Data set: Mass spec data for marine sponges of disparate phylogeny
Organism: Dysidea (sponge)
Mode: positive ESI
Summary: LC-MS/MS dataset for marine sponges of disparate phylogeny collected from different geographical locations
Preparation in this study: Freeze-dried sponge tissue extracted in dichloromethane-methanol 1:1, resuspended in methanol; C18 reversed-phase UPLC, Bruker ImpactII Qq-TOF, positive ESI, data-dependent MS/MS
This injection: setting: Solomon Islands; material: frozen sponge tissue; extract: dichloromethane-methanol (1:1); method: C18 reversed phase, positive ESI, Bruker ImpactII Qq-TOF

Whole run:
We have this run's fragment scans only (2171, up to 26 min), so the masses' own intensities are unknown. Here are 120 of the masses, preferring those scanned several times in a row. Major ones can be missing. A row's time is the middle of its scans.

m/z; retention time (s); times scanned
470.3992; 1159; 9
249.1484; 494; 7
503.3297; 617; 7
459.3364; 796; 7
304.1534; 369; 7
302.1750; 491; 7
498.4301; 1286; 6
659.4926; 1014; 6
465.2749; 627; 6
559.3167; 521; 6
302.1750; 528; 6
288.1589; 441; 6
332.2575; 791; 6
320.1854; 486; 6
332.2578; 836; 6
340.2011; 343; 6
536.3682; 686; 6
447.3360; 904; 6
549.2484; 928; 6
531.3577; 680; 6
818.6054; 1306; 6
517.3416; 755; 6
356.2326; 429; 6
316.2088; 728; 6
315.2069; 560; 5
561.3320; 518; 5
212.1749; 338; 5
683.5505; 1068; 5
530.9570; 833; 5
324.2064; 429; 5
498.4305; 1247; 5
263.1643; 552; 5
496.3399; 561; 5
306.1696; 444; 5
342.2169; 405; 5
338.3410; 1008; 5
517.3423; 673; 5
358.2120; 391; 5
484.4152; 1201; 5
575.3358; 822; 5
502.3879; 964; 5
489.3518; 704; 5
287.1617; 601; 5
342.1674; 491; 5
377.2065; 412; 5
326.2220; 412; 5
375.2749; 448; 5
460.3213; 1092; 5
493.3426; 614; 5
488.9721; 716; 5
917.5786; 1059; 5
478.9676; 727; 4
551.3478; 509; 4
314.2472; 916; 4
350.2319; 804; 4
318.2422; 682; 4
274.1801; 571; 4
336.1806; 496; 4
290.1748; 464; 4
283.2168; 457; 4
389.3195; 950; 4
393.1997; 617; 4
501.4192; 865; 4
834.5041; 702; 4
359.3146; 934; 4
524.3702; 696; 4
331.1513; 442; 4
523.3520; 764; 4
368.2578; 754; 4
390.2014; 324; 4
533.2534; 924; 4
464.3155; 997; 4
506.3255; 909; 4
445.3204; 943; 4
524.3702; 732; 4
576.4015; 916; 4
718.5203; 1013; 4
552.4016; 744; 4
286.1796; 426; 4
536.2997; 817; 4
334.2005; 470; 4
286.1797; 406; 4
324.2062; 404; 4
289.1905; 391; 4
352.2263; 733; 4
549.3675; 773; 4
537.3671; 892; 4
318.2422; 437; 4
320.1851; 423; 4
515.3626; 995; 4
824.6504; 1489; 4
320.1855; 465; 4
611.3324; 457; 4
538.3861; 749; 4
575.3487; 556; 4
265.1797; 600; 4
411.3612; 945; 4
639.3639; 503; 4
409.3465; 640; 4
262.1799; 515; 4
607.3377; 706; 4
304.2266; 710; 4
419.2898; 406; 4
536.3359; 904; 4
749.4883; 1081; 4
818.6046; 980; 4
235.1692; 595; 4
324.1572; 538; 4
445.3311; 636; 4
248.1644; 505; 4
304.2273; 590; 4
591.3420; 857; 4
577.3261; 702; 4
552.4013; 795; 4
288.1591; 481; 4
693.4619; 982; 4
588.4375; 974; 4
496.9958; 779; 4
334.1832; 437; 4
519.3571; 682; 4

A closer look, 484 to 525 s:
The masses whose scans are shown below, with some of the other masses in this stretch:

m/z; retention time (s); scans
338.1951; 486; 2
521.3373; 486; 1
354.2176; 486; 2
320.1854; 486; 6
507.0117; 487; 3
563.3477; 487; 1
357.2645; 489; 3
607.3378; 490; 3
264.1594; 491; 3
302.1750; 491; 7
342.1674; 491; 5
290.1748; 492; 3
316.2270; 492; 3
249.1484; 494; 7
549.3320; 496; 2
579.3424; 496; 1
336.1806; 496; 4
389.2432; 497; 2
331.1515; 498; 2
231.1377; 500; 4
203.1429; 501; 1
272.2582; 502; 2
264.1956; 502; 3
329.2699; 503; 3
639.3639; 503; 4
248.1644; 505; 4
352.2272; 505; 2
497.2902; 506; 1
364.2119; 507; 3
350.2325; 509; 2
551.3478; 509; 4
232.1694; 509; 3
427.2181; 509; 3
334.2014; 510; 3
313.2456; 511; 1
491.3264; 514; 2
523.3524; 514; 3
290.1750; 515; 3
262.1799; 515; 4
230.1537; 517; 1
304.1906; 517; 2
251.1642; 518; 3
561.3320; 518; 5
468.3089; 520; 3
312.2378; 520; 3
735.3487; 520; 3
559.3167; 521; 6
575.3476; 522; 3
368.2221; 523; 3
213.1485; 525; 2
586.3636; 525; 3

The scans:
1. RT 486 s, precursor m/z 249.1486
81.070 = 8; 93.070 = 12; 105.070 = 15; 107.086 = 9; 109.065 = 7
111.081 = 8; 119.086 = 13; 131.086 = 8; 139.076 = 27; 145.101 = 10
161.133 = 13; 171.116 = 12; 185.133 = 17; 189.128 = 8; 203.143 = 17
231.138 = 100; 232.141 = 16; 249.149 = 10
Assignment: Composition C15H21O3+; not identified further. (p = 1.00).
Peak assignments:
  249.149: precursor
  231.138: C15H19O2+ loss of H2O
  203.143: C14H19O+ loss of CH2O2
  189.128: C13H17O+ loss of C2H4O2
  185.133: C14H17+ loss of CH2O2 + H2O
  171.116: C13H15+ loss of C2H6O3
  161.133: C12H17+ loss of C3H4O3
  145.101: C11H13+
  139.076: C8H11O2+
  131.086: C10H11+
  119.086: C9H11+
  111.081: C7H11O+
  109.065: C7H9O+
  107.086: C8H11+
  105.070: C8H9+
  93.070: C7H9+
  81.070: C6H9+

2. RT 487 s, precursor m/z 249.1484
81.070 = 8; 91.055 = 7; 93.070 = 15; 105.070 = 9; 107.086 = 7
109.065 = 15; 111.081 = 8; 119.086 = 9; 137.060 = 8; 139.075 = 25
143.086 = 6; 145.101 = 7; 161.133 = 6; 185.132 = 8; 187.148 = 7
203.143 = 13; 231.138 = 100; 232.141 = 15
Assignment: Composition C15H21O3+; not identified further. (p = 1.00).
Peak assignments:
  231.138: C15H19O2+ loss of H2O
  203.143: C14H19O+ loss of CH2O2
  187.148: C14H19+ loss of CH2O3
  185.132: C14H17+ loss of CH2O2 + H2O
  161.133: C12H17+ loss of C3H4O3
  145.101: C11H13+
  143.086: C11H11+
  139.075: C8H11O2+
  137.060: C8H9O2+
  119.086: C9H11+
  111.081: C7H11O+
  109.065: C7H9O+
  107.086: C8H11+
  105.070: C8H9+
  93.070: C7H9+
  91.055: C7H7+
  81.070: C6H9+

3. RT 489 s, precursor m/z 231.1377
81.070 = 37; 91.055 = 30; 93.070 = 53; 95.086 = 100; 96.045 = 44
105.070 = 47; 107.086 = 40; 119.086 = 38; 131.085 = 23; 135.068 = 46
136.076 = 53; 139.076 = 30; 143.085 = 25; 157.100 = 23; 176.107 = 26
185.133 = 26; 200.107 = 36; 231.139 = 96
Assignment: Composition C15H19O2+; not identified further. (p = 0.98).
Peak assignments:
  231.139: precursor
  185.133: C14H17+ loss of CH2O2
  157.100: C12H13+ loss of C3H6O2
  143.085: C11H11+ loss of C4H8O2
  139.076: C8H11O2+ loss of C7H8
  131.085: C10H11+
  119.086: C9H11+
  107.086: C8H11+
  105.070: C8H9+
  95.086: C7H11+
  93.070: C7H9+
  91.055: C7H7+
  81.070: C6H9+

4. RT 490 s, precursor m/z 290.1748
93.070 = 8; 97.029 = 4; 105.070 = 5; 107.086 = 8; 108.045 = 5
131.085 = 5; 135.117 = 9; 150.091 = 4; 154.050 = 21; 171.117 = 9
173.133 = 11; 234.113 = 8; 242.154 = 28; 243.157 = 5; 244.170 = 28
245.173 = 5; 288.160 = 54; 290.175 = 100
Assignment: Composition C17H24NO3+; not identified further. (p = 1.00).
Peak assignments:
  290.175: precursor
  244.170: C16H22NO+ loss of CH2O2
  242.154: C16H20NO+ loss of CH4O2
  234.113: C13H16NO3+ loss of C4H8
  173.133: C13H17+
  171.117: C13H15+
  154.050: C7H8NO3+
  150.091: C9H12NO+
  131.085: C10H11+
  108.045: C6H6NO+
  107.086: C8H11+
  105.070: C8H9+
  97.029: C5H5O2+
  93.070: C7H9+

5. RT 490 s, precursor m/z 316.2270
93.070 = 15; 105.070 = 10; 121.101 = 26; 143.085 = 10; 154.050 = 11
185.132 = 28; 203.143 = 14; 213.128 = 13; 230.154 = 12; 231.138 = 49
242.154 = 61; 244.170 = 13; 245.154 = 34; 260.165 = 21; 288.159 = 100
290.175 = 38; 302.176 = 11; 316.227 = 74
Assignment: Precursor loses C4H8 to 260.165. By mass alone: 143.085 C11H11+, 105.070 C8H9+, 93.070 C7H9+.

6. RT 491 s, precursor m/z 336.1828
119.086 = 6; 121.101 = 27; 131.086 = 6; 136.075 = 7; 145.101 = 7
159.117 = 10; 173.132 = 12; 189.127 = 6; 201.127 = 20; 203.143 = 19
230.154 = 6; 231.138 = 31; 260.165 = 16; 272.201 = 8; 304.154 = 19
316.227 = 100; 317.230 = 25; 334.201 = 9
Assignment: Best ion formula, uncertain: C18H27ClN3O+. This spectrum alone may not be enough to confirm it. Some main peaks are unassigned, so the spectrum may be mixed.

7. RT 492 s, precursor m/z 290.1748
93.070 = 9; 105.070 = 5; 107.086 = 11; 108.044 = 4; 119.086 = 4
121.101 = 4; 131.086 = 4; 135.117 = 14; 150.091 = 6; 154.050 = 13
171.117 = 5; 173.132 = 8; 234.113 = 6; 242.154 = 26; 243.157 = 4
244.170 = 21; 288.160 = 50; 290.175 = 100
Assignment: Composition C17H24NO3+; not identified further. (p = 1.00).
Peak assignments:
  290.175: precursor
  244.170: C16H22NO+ loss of CH2O2
  242.154: C16H20NO+ loss of CH4O2
  234.113: C13H16NO3+ loss of C4H8
  173.132: C13H17+
  171.117: C13H15+
  154.050: C7H8NO3+
  150.091: C9H12NO+
  131.086: C10H11+
  119.086: C9H11+
  108.044: C6H6NO+
  107.086: C8H11+
  105.070: C8H9+
  93.070: C7H9+

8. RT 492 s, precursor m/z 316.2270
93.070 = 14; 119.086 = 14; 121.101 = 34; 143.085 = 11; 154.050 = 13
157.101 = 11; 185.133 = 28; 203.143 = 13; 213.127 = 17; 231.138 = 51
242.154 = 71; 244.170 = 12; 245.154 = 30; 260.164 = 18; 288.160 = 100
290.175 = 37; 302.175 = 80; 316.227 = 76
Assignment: Precursor loses C4H8 to 260.164. By mass alone: 157.101 C12H13+, 143.085 C11H11+, 119.086 C9H11+, 93.070 C7H9+.

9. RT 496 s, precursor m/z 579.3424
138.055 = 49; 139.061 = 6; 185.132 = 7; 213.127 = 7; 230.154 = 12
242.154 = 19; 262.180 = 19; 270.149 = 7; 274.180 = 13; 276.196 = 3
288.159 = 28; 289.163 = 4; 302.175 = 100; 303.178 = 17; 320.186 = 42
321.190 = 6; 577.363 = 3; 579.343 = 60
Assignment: Best ion formula, uncertain: C34H47N2O6+. (p = 0.65).
Peak assignments:
  579.343: precursor
  320.186: C18H26NO4+
  302.175: C18H24NO3+
  288.159: C17H22NO3+
  274.180: C17H24NO2+
  270.149: C17H20NO2+
  262.180: C16H24NO2+
  242.154: C16H20NO+
  230.154: C15H20NO+
  213.127: C15H17O+
  185.132: C14H17+
  138.055: C7H8NO2+

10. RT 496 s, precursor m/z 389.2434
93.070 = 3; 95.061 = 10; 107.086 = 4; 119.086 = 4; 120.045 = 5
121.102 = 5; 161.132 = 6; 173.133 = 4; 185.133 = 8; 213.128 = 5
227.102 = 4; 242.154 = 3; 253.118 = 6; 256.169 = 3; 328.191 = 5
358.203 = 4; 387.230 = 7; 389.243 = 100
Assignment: Precursor loses CH5N to 358.203. By mass alone: 173.133 C13H17+, 119.086 C9H11+, 107.086 C8H11+, 95.061 C5H7N2+, 93.070 C7H9+.

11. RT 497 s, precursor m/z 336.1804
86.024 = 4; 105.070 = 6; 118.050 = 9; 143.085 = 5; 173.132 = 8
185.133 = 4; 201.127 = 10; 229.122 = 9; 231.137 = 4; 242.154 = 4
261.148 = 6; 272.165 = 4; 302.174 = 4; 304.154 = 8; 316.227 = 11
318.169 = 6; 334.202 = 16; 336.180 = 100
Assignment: Best ion formula, uncertain: C18H26NO5+. This spectrum alone may not be enough to confirm it. (p = 0.75).
Peak assignments:
  336.180: precursor
  318.169: C18H24NO4+ loss of H2O
  304.154: C17H22NO4+ loss of CH4O
  272.165: C17H22NO2+ loss of CH2O2 + H2O
  261.148: C16H21O3+ loss of C2H5NO2
  242.154: C16H20NO+ loss of C2H6O4
  229.122: C15H17O2+
  201.127: C14H17O+
  185.133: C14H17+
  173.132: C13H17+
  143.085: C11H11+
  105.070: C8H9+

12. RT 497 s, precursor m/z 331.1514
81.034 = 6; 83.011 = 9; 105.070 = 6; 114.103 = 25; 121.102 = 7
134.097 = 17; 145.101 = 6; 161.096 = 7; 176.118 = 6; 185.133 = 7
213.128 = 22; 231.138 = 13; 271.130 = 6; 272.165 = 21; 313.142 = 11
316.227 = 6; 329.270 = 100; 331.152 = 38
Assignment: Best ion formula, uncertain: C17H24NaO5+. Another ion of the same compound would help confirm this. Some main peaks are unassigned, so the spectrum may be mixed.

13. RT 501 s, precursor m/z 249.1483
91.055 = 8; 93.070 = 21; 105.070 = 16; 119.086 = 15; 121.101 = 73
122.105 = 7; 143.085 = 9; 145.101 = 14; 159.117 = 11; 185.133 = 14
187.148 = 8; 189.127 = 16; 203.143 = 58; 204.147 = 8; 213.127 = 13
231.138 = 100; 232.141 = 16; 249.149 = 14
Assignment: Ion C15H21O3+, likely [M+H]+ of C15H20O3; structure open. (p = 0.88).
Peak assignments:
  249.149: precursor
  231.138: C15H19O2+ loss of H2O
  213.127: C15H17O+ loss of 2 H2O
  203.143: C14H19O+ loss of CH2O2
  189.127: C13H17O+ loss of C2H4O2
  187.148: C14H19+ loss of CH2O3
  185.133: C14H17+ loss of CH2O2 + H2O
  159.117: C12H15+ loss of C3H6O3
  145.101: C11H13+
  143.085: C11H11+
  119.086: C9H11+
  105.070: C8H9+
  93.070: C7H9+
  91.055: C7H7+

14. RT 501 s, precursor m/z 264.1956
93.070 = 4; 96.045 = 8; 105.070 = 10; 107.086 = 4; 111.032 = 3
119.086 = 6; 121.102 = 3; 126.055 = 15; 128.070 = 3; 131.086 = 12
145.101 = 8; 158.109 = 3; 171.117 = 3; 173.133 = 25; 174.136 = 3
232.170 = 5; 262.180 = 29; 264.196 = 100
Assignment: Ion C16H26NO2+, likely [M+H]+ of C16H25NO2; structure open. (p = 0.84).
Peak assignments:
  264.196: precursor
  232.170: C15H22NO+ loss of CH4O
  173.133: C13H17+ loss of C3H9NO2
  171.117: C13H15+
  158.109: C12H14+•
  145.101: C11H13+
  131.086: C10H11+
  128.070: C6H10NO2+
  126.055: C6H8NO2+
  119.086: C9H11+
  107.086: C8H11+
  105.070: C8H9+
  96.045: C5H6NO+
  93.070: C7H9+

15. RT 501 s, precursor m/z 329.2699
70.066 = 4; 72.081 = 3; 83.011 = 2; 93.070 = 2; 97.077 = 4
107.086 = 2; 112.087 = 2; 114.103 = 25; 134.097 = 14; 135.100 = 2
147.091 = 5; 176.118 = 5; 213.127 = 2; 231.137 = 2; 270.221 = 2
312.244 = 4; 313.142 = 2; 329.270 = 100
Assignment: Precursor loses NH3 to 312.244. Formula candidates: C20H33N4+, score 0.55. The first would be C20H32N4 as [M+H]+. Under C20H33N4+: peaks explained: 312.244 C20H30N3+, 270.221 C19H28N+, 176.118 C10H14N3+, 147.091 C9H11N2+, 134.097 C9H12N+, 114.103 C5H12N3+, 112.087 C5H10N3+, 107.086 C8H11+, 97.077 C5H9N2+, 93.070 C7H9+, 72.081 C4H10N+, 70.066 C4H8N+.

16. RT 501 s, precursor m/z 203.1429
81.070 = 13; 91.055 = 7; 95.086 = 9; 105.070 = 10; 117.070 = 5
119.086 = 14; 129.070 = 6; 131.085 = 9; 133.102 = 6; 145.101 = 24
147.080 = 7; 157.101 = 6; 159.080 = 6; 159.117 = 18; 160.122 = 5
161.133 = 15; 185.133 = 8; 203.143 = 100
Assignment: Composition C14H19O+; not identified further. (p = 1.00).
Peak assignments:
  203.143: precursor
  185.133: C14H17+ loss of H2O
  161.133: C12H17+ loss of C2H2O
  159.117: C12H15+ loss of C2H4O
  159.080: C11H11O+ loss of C3H8
  157.101: C12H13+ loss of C2H6O
  147.080: C10H11O+ loss of C4H8
  145.101: C11H13+ loss of C3H6O
  133.102: C10H13+ loss of C4H6O
  131.085: C10H11+ loss of C4H8O
  129.070: C10H9+ loss of C4H10O
  119.086: C9H11+ loss of C5H8O
  117.070: C9H9+ loss of C5H10O
  105.070: C8H9+ loss of C6H10O
  95.086: C7H11+
  91.055: C7H7+
  81.070: C6H9+

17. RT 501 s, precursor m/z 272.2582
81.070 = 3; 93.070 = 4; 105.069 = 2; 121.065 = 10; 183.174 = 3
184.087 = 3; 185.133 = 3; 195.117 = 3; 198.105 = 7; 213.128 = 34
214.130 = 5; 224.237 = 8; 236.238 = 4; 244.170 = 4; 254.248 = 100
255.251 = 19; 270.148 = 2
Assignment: Ion C16H34NO2+, likely [M+H]+ of C16H33NO2; structure open. (p = 0.95).
Peak assignments:
  254.248: C16H32NO+ loss of H2O
  236.238: C16H30N+ loss of 2 H2O
  224.237: C15H30N+ loss of CH4O2

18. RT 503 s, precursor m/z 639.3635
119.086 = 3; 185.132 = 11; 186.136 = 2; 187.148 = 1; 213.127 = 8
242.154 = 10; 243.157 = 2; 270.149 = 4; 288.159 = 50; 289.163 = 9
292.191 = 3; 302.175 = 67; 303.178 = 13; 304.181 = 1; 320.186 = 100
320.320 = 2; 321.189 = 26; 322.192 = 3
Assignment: Best ion formula, uncertain: C36H51N2O8+. Another ion of the same compound would help confirm this. (p = 0.73).
Peak assignments:
  320.186: C18H26NO4+
  302.175: C18H24NO3+
  288.159: C17H22NO3+
  242.154: C16H20NO+
  213.127: C15H17O+
  185.132: C14H17+

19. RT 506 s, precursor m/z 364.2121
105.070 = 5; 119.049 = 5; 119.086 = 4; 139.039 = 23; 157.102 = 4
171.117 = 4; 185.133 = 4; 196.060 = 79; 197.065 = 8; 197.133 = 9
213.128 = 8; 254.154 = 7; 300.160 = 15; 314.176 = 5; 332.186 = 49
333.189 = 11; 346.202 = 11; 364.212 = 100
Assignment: Best ion formula, uncertain: C20H30NO5+. (p = 0.65).
Peak assignments:
  364.212: precursor
  346.202: C20H28NO4+ loss of H2O
  332.186: C19H26NO4+ loss of CH4O
  314.176: C19H24NO3+
  300.160: C18H22NO3+
  254.154: C17H20NO+
  213.128: C15H17O+
  197.133: C15H17+
  196.060: C9H10NO4+
  185.133: C14H17+
  171.117: C13H15+
  157.102: C12H13+
  139.039: C7H7O3+
  119.086: C9H11+
  119.049: C8H7O+
  105.070: C8H9+

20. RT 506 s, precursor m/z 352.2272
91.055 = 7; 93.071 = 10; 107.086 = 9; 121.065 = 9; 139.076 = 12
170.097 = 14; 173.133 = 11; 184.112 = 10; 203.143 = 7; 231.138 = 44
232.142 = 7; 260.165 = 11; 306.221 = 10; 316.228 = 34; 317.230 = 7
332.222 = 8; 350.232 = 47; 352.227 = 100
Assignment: Precursor loses HF to 332.222, CH2O2 to 306.221. By mass alone: 173.133 C13H17+, 170.097 C12H12N+, 139.076 C8H11O2+, 121.065 C8H9O+, 107.086 C8H11+, 91.055 C7H7+.

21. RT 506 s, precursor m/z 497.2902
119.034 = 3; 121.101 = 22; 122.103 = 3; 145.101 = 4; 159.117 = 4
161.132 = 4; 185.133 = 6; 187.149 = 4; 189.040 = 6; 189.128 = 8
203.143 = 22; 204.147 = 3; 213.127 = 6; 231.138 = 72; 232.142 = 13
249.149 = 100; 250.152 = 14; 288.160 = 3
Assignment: Composition C30H41O6+; not identified further. (p = 0.98).
Peak assignments:
  249.149: C15H21O3+
  231.138: C15H19O2+
  213.127: C15H17O+
  203.143: C14H19O+
  189.128: C13H17O+
  189.040: C7H9O6+
  185.133: C14H17+
  161.132: C12H17+

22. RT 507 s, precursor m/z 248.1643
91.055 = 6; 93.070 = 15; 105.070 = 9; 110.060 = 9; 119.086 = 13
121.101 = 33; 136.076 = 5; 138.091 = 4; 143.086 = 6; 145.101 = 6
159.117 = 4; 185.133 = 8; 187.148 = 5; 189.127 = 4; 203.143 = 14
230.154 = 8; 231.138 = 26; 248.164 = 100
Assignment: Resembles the [M+H]+ spectrum of parthenolide (C=C1C(=O)OC2C1CCC(C)=CCCC1(C)OC21, m/z 249.1485); the precursor differs by +HN -O. (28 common, 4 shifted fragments) Ion C15H22NO2+, neutral C15H21NO2. The formula is firmer than the structure.
Peak assignments:
  248.164: precursor
  231.138: C15H19O2+ loss of NH3
  230.154: C15H20NO+ loss of H2O
  203.143: C14H19O+ loss of CH3NO
  189.127: C13H17O+ loss of C2H5NO
  187.148: C14H19+ loss of CH3NO2
  185.133: C14H17+ loss of CH5NO2
  159.117: C12H15+ loss of C3H7NO2
  145.101: C11H13+
  143.086: C11H11+
  136.076: C8H10NO+
  119.086: C9H11+
  105.070: C8H9+
  93.070: C7H9+
  91.055: C7H7+

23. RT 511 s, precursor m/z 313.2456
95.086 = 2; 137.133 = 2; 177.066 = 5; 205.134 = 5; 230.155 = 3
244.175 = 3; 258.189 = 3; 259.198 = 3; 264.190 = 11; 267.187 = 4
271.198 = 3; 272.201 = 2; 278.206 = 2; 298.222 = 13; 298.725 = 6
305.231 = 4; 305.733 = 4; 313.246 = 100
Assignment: Precursor loses C3H6 to 271.198.

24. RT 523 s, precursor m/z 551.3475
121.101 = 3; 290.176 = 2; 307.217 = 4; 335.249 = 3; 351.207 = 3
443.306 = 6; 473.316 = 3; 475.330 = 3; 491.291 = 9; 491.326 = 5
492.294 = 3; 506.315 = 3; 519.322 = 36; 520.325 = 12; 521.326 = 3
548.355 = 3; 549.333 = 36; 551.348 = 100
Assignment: Best ion formula, uncertain: C36H52ClS+. A better scan would help confirm this.

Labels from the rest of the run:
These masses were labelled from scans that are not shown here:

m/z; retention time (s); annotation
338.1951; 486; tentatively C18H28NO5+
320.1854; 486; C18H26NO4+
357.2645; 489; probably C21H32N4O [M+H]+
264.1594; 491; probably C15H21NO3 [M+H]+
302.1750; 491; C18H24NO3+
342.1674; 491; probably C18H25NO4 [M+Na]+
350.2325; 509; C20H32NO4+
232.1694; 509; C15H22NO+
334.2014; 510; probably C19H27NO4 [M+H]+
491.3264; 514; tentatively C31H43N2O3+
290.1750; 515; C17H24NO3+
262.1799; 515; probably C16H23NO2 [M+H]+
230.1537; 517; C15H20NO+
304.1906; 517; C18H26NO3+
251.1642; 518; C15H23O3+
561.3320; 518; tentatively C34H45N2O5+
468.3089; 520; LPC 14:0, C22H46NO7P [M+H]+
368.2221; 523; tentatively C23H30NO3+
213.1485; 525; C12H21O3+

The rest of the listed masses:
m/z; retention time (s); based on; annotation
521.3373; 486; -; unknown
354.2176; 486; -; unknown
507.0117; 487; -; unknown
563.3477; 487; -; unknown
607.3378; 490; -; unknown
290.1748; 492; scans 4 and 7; C17H24NO3+
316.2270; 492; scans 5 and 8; unknown
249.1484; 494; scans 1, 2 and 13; probably C15H20O3 [M+H]+
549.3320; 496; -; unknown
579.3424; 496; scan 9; tentatively C34H47N2O6+
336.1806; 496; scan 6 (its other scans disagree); tentatively C18H27ClN3O+ (the spectrum may be mixed)
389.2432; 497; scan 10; unknown
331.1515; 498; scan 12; tentatively C17H24NaO5+ (the spectrum may be mixed)
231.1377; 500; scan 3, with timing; probably [M+H-NH3]+ of the molecule that gives 248.1644 (C15H21NO2)
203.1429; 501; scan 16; C14H19O+
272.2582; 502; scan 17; probably C16H33NO2 [M+H]+
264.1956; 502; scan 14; probably C16H25NO2 [M+H]+
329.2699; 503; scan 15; unknown
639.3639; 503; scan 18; tentatively C36H51N2O8+
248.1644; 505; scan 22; probably C15H21NO2 [M+H]+
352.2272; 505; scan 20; unknown
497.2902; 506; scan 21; C30H41O6+
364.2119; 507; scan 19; tentatively C20H30NO5+
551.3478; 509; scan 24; tentatively C36H52ClS+
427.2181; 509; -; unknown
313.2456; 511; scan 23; unknown
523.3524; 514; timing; probably [2M+H]+ of the molecule that gives 262.1799 (C16H23NO2)
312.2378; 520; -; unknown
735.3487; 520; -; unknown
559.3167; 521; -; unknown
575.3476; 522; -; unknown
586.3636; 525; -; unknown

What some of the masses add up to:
- At 505 s, 2 masses probably come from one molecule, C15H21NO2: 248.1644 [M+H]+ and 231.1377 [M+H-NH3]+.
- At 515 s, 2 masses probably come from one molecule, C16H23NO2: 262.1799 [M+H]+ and 523.3524 [2M+H]+.